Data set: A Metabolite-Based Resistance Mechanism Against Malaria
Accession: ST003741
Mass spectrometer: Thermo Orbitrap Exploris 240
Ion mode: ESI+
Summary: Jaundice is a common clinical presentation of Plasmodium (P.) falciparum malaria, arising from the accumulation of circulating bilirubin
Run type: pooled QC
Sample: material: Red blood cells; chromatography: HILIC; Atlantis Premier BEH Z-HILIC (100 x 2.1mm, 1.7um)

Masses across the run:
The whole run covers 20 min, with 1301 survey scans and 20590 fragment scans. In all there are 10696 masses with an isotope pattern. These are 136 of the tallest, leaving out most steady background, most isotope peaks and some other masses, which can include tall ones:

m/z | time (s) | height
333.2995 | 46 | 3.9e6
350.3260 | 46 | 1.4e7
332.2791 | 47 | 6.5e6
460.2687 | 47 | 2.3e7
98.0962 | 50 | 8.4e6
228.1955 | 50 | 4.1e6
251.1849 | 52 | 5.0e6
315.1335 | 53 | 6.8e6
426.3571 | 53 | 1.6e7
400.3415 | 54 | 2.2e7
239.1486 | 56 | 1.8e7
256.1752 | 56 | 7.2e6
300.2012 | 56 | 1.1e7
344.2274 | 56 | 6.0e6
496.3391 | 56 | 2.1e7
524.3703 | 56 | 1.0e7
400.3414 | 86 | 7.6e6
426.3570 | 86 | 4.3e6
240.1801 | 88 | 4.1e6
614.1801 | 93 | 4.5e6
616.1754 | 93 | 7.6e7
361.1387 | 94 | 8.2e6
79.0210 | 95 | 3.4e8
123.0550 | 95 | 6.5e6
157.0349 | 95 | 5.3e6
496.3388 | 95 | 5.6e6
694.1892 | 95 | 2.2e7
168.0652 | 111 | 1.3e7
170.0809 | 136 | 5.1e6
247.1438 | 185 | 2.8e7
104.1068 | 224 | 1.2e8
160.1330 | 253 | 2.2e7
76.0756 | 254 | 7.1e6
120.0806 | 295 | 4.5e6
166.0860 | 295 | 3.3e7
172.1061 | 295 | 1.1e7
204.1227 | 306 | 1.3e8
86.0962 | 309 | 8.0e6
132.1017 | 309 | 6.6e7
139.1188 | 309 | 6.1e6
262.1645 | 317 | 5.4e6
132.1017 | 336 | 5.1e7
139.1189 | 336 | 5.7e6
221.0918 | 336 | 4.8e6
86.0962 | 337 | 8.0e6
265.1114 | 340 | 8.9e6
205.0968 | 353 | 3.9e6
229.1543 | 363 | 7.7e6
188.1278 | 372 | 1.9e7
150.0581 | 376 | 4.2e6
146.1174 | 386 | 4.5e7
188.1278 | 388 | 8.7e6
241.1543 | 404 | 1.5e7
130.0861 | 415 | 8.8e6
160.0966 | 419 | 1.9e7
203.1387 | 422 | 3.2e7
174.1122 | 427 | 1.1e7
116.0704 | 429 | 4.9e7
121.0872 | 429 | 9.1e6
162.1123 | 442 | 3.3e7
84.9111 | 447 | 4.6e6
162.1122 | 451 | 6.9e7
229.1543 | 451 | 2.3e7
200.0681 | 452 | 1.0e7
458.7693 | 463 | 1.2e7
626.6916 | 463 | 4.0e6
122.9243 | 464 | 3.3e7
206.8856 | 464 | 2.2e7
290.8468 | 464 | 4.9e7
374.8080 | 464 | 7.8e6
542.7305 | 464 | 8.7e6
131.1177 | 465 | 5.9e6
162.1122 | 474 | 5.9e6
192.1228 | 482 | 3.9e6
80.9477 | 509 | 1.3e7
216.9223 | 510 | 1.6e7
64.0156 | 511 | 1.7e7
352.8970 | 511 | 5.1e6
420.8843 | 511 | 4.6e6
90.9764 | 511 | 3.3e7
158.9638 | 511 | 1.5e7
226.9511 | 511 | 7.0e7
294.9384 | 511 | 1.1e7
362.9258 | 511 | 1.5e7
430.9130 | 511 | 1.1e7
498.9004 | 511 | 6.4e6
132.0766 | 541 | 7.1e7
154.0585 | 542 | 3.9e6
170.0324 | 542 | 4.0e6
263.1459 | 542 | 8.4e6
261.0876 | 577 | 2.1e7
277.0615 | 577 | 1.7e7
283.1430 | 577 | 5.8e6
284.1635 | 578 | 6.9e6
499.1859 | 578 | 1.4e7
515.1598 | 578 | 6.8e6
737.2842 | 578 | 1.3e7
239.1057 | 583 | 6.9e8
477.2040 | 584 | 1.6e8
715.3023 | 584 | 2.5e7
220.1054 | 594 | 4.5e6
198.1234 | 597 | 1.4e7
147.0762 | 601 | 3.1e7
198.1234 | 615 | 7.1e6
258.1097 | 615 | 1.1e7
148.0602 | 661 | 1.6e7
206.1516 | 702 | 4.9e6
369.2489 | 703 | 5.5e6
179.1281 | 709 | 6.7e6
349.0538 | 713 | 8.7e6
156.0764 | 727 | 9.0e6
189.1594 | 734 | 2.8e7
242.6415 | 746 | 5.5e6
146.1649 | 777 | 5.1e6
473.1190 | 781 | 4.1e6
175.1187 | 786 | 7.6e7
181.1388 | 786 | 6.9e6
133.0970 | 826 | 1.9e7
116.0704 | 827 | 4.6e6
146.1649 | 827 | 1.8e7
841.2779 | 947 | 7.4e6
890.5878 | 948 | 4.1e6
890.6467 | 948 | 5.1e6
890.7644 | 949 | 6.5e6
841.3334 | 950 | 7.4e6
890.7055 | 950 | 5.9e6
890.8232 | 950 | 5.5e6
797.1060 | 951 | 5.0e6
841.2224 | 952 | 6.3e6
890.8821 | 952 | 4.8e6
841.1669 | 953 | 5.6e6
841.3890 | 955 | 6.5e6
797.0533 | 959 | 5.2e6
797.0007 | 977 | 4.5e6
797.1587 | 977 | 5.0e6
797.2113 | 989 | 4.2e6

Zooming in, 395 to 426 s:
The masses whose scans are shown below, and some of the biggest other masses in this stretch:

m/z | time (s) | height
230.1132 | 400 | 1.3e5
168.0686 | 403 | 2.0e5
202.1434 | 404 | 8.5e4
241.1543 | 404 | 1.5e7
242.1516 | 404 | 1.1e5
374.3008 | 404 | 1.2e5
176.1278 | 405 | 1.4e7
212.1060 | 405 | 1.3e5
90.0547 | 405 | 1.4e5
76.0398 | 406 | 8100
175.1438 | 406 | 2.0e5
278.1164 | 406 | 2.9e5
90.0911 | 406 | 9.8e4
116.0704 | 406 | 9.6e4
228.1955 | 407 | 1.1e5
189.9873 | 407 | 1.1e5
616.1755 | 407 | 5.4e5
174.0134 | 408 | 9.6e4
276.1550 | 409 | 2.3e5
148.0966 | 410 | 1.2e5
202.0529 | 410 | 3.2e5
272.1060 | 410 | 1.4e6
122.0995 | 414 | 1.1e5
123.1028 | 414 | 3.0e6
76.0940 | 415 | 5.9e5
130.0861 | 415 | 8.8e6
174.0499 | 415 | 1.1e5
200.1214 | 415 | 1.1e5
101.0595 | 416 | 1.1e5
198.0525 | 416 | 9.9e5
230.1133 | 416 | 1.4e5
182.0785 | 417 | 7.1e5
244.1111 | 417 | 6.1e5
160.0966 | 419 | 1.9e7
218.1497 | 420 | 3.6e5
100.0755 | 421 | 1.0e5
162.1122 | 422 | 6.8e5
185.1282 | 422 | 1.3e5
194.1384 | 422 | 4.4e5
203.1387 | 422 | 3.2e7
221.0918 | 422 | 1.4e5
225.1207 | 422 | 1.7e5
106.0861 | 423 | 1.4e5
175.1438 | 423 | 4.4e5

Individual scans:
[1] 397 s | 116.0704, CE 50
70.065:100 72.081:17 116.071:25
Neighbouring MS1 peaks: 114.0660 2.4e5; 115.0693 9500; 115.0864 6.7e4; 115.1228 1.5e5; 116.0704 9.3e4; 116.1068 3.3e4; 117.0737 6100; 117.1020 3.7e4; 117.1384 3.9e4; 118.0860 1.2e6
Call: C5H9NO2, seen as [M+H]+; assigned to Proline, O=C(O)C1CCCN1. Likely class: Carboxylic acids and derivatives.
Annotated peaks: 116.071: C5H10NO2+ precursor | 72.081: C4H10N+ (CO2 lost) | 70.065: C4H8N+ pyrrolinium (proline/pyrrolidine immonium)
Chance of each structure for C5H9NO2 [M+H]+: 0.96 Proline, O=C(O)C1CCCN1 | 0.04 other

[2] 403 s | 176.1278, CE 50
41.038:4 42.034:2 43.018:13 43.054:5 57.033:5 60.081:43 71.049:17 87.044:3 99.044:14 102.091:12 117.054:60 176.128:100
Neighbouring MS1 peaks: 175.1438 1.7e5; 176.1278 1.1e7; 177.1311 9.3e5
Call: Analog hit: Carnitine | C[N+](C)(C)CC(O)CC(=O)[O-] | [M+H]+ | delta +14.0157 | +CH2. That gives C8H17NO3 ([M+H]+). Reads as one more CH2 (methylated form or homolog).
Annotated peaks: 176.128: C8H18NO3+ precursor | 117.054: C5H9O3+ (C3H9N lost) | 102.091: C5H12NO+ (C3H6O2 lost) | 99.044: C5H7O2+ | 71.049: C4H7O+ | 60.081: C3H10N+ | 57.033: C3H5O+ | 43.054: C3H7+ | 43.018: C2H3O+ | 41.038: C3H5+

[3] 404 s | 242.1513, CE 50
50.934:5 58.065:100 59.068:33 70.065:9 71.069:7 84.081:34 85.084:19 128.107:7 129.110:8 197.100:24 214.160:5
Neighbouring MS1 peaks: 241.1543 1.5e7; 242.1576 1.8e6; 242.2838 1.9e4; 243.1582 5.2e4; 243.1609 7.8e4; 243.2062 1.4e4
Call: Low-mass fragments fit 128.107 C7H14NO+, 84.081 C5H10N+, 70.065 C4H8N+, 58.065 C3H8N+. Possible markers: 84.081 (lysine or pipecolate immonium). The spectrum may be mixed.

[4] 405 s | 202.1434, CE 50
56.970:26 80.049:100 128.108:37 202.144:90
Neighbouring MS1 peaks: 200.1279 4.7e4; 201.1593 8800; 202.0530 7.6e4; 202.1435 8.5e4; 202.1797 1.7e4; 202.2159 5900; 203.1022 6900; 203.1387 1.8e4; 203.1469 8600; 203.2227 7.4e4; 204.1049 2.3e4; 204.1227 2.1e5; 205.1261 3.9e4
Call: The ion is C10H20NO3+.
Annotated peaks: 202.144: C10H20NO3+ precursor | 128.108: C7H14NO+ (C3H6O2 lost) | 80.049: C5H6N+

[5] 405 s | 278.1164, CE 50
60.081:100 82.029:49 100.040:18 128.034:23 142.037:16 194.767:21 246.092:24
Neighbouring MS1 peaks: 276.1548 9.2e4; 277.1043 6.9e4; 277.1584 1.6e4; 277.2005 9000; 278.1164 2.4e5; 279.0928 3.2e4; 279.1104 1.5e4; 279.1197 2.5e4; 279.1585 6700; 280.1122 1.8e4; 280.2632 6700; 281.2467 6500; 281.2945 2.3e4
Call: Ion formula probably C10H20N3O4S+. This scan alone may not settle the call.
Annotated peaks: 142.037: C5H6N2O3+• | 128.034: C5H6NO3+ | 100.040: C4H6NO2+ | 82.029: C4H4NO+ | 60.081: C3H10N+

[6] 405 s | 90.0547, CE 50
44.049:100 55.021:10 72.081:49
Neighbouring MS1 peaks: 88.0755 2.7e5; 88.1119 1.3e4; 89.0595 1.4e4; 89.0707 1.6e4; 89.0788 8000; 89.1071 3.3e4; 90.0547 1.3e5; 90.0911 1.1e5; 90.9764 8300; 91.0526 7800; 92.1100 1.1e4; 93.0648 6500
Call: C3H8NO2+; most likely C3H7NO2 as [M+H]+. No structure assigned.
Annotated peaks: 44.049: C2H6N+ (CH2O2 lost)

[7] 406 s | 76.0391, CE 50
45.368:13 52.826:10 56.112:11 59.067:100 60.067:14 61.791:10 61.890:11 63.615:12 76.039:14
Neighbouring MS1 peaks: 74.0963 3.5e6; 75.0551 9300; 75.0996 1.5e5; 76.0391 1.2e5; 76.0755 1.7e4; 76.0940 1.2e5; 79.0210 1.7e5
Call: Ion formula probably C2H6NO2+. The spectrum may be mixed.

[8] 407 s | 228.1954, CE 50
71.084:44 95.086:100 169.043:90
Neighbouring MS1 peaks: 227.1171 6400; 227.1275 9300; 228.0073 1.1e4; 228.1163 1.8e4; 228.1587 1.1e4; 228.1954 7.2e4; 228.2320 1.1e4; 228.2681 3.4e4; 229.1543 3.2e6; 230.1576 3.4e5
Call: The ion is C13H26NO2+. The spectrum may be mixed.

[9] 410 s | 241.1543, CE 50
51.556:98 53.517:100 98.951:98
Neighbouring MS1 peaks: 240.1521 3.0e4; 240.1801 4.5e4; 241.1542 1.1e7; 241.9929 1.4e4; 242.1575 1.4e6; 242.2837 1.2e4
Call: The ion is C12H21N2O3+. This scan alone may not settle the call. Some main peaks are unassigned, so the spectrum may be mixed.

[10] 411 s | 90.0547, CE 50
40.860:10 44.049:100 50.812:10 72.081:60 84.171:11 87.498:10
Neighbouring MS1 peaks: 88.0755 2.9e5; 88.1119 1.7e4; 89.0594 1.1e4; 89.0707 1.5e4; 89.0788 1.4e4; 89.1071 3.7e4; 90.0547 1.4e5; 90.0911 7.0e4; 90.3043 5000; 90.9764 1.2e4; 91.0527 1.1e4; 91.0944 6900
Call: [M+H]+ of C3H7NO2; best candidate, uncertain: Alanine, CC(N)C(=O)O.

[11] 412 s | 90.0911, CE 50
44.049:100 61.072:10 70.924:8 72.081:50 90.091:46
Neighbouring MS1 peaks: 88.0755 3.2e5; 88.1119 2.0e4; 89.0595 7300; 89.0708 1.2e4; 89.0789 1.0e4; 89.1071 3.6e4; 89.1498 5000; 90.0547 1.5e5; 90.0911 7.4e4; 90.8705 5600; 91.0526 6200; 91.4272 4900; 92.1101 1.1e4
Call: Likely Dimethylethanolamine, CN(C)CCO (C4H11NO, [M+H]+). Likely class: Organonitrogen compounds. The spectrum may be mixed.
Annotated peaks: 90.091: C4H12NO+ precursor | 72.081: C4H10N+ (H2O lost) | 44.049: C2H6N+ (C2H6O lost)
Chance of each structure for C4H11NO [M+H]+: 0.76 Dimethylethanolamine, CN(C)CCO | 0.03 2-(ethylamino)ethanol, CCNCCO | 0.21 other

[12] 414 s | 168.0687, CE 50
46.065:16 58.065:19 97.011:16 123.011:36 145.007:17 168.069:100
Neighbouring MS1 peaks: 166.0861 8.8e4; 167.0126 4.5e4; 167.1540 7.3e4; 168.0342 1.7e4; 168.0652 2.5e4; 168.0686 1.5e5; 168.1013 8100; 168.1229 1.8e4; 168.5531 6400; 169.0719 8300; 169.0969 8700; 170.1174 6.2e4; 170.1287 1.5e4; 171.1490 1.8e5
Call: Ion formula probably C5H14NO3S+.
Annotated peaks: 168.069: C5H14NO3S+ precursor | 123.011: C3H7O3S+ (C2H7N lost) | 97.011: C5H5S+ | 58.065: C3H8N+ | 46.065: C2H8N+

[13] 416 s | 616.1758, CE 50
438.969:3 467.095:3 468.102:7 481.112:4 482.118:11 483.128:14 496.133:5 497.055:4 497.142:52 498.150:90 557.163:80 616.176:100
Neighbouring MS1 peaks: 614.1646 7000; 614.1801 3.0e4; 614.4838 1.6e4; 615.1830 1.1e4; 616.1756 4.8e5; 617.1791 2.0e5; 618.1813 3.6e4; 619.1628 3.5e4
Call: Tentative formulas, best first: C28H30N3O13+, score 0.25.

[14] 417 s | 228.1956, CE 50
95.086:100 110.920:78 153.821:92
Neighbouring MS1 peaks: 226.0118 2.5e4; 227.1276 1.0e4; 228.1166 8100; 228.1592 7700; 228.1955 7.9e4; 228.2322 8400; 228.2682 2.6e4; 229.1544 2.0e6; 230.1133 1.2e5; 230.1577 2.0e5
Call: The ion is C13H26NO2+.

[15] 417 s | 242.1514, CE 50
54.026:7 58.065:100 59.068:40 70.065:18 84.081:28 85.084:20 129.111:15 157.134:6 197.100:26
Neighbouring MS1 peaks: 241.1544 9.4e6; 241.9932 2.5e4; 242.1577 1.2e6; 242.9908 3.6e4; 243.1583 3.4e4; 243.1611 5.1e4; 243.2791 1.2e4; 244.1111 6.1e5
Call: Low-mass fragments fit 157.134 C8H17N2O+, 84.081 C5H10N+, 70.065 C4H8N+, 58.065 C3H8N+. Possible markers: 84.081 (lysine or pipecolate immonium), 70.065 (proline immonium). The spectrum may be mixed.

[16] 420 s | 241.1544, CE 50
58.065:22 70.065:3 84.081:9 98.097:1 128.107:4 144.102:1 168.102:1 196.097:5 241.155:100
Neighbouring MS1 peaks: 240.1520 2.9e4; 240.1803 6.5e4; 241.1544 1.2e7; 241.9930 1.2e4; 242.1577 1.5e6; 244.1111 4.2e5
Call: The ion is C12H21N2O3+. Likely class: Carboxylic acids and derivatives.
Annotated peaks: 241.155: C12H21N2O3+ precursor | 196.097: C10H14NO3+ (C2H7N lost) | 168.102: C9H14NO2+ (C3H7NO lost) | 144.102: C7H14NO2+ (C5H7NO lost) | 128.107: C7H14NO+ | 98.097: C6H12N+ | 84.081: C5H10N+ | 70.065: C4H8N+ | 58.065: C3H8N+

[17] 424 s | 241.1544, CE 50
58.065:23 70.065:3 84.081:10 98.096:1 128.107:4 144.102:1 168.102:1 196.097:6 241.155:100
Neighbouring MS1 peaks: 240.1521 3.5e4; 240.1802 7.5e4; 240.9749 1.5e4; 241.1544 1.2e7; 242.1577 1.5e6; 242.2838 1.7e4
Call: The ion is C12H21N2O3+. Likely class: Carboxylic acids and derivatives.
Annotated peaks: 241.155: C12H21N2O3+ precursor | 196.097: C10H14NO3+ (C2H7N lost) | 168.102: C9H14NO2+ (C3H7NO lost) | 144.102: C7H14NO2+ (C5H7NO lost) | 128.107: C7H14NO+ | 98.096: C6H12N+ | 84.081: C5H10N+ | 70.065: C4H8N+ | 58.065: C3H8N+

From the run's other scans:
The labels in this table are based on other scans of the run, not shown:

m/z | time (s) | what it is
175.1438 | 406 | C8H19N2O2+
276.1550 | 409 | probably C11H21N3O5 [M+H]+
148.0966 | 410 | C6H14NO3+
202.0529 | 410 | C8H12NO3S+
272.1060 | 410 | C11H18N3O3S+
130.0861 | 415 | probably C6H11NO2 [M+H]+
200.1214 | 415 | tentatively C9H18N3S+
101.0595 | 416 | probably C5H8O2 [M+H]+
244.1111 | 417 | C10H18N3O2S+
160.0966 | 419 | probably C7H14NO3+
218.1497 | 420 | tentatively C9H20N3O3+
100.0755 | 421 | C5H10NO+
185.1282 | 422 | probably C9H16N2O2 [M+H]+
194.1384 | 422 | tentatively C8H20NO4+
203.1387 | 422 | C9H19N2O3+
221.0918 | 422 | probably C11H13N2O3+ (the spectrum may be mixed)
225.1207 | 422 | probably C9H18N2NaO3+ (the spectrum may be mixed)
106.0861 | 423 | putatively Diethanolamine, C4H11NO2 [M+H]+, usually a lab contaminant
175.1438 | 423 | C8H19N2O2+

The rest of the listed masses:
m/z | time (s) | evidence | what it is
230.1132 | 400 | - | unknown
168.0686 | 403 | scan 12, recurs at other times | tentatively C5H14NO3S+ (perhaps background, or a peak's tail)
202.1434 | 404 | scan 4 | C10H20NO3+
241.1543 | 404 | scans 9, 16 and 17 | probably C12H21N2O3+ (the spectrum may be mixed)
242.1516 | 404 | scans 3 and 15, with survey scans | probably an isotope peak of 241.1543
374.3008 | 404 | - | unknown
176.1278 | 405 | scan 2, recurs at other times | probably C8H17NO3 [M+H]+ (perhaps background, or a peak's tail)
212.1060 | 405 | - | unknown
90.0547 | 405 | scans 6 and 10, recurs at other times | tentatively Alanine, C3H7NO2 [M+H]+ (perhaps background, or a peak's tail)
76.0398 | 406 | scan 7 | tentatively C2H6NO2+ (the spectrum may be mixed)
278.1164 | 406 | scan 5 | tentatively C10H20N3O4S+
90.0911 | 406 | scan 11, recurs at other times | likely Dimethylethanolamine, C4H11NO [M+H]+ (the spectrum may be mixed) (perhaps background, or a peak's tail)
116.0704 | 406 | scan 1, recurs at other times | Proline, C5H9NO2 [M+H]+ (perhaps background, or a peak's tail)
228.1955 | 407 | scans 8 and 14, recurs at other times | probably C13H26NO2+ (the spectrum may be mixed) (perhaps background, or a peak's tail)
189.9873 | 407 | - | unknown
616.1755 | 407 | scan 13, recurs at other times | unknown (perhaps background, or a peak's tail)
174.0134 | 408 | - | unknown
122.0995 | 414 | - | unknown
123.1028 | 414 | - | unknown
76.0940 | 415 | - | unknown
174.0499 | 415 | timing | probably [M+2Na-H]+ of the molecule that gives 130.0861 (C6H11NO2)
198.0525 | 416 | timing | probably [M+K]+ of the molecule that gives 160.0966 (C7H13NO3)
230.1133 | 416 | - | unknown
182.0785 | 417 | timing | probably [M+Na]+ of the molecule that gives 160.0966 (C7H13NO3)
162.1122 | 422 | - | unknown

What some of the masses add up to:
- At 415 s, 2 masses probably come from one molecule, C6H11NO2: 130.0861 [M+H]+ and 174.0499 [M+2Na-H]+.
- At 419 s, 3 masses probably come from one molecule, C7H13NO3: 160.0966 [M+H]+, 182.0785 [M+Na]+ and 198.0525 [M+K]+.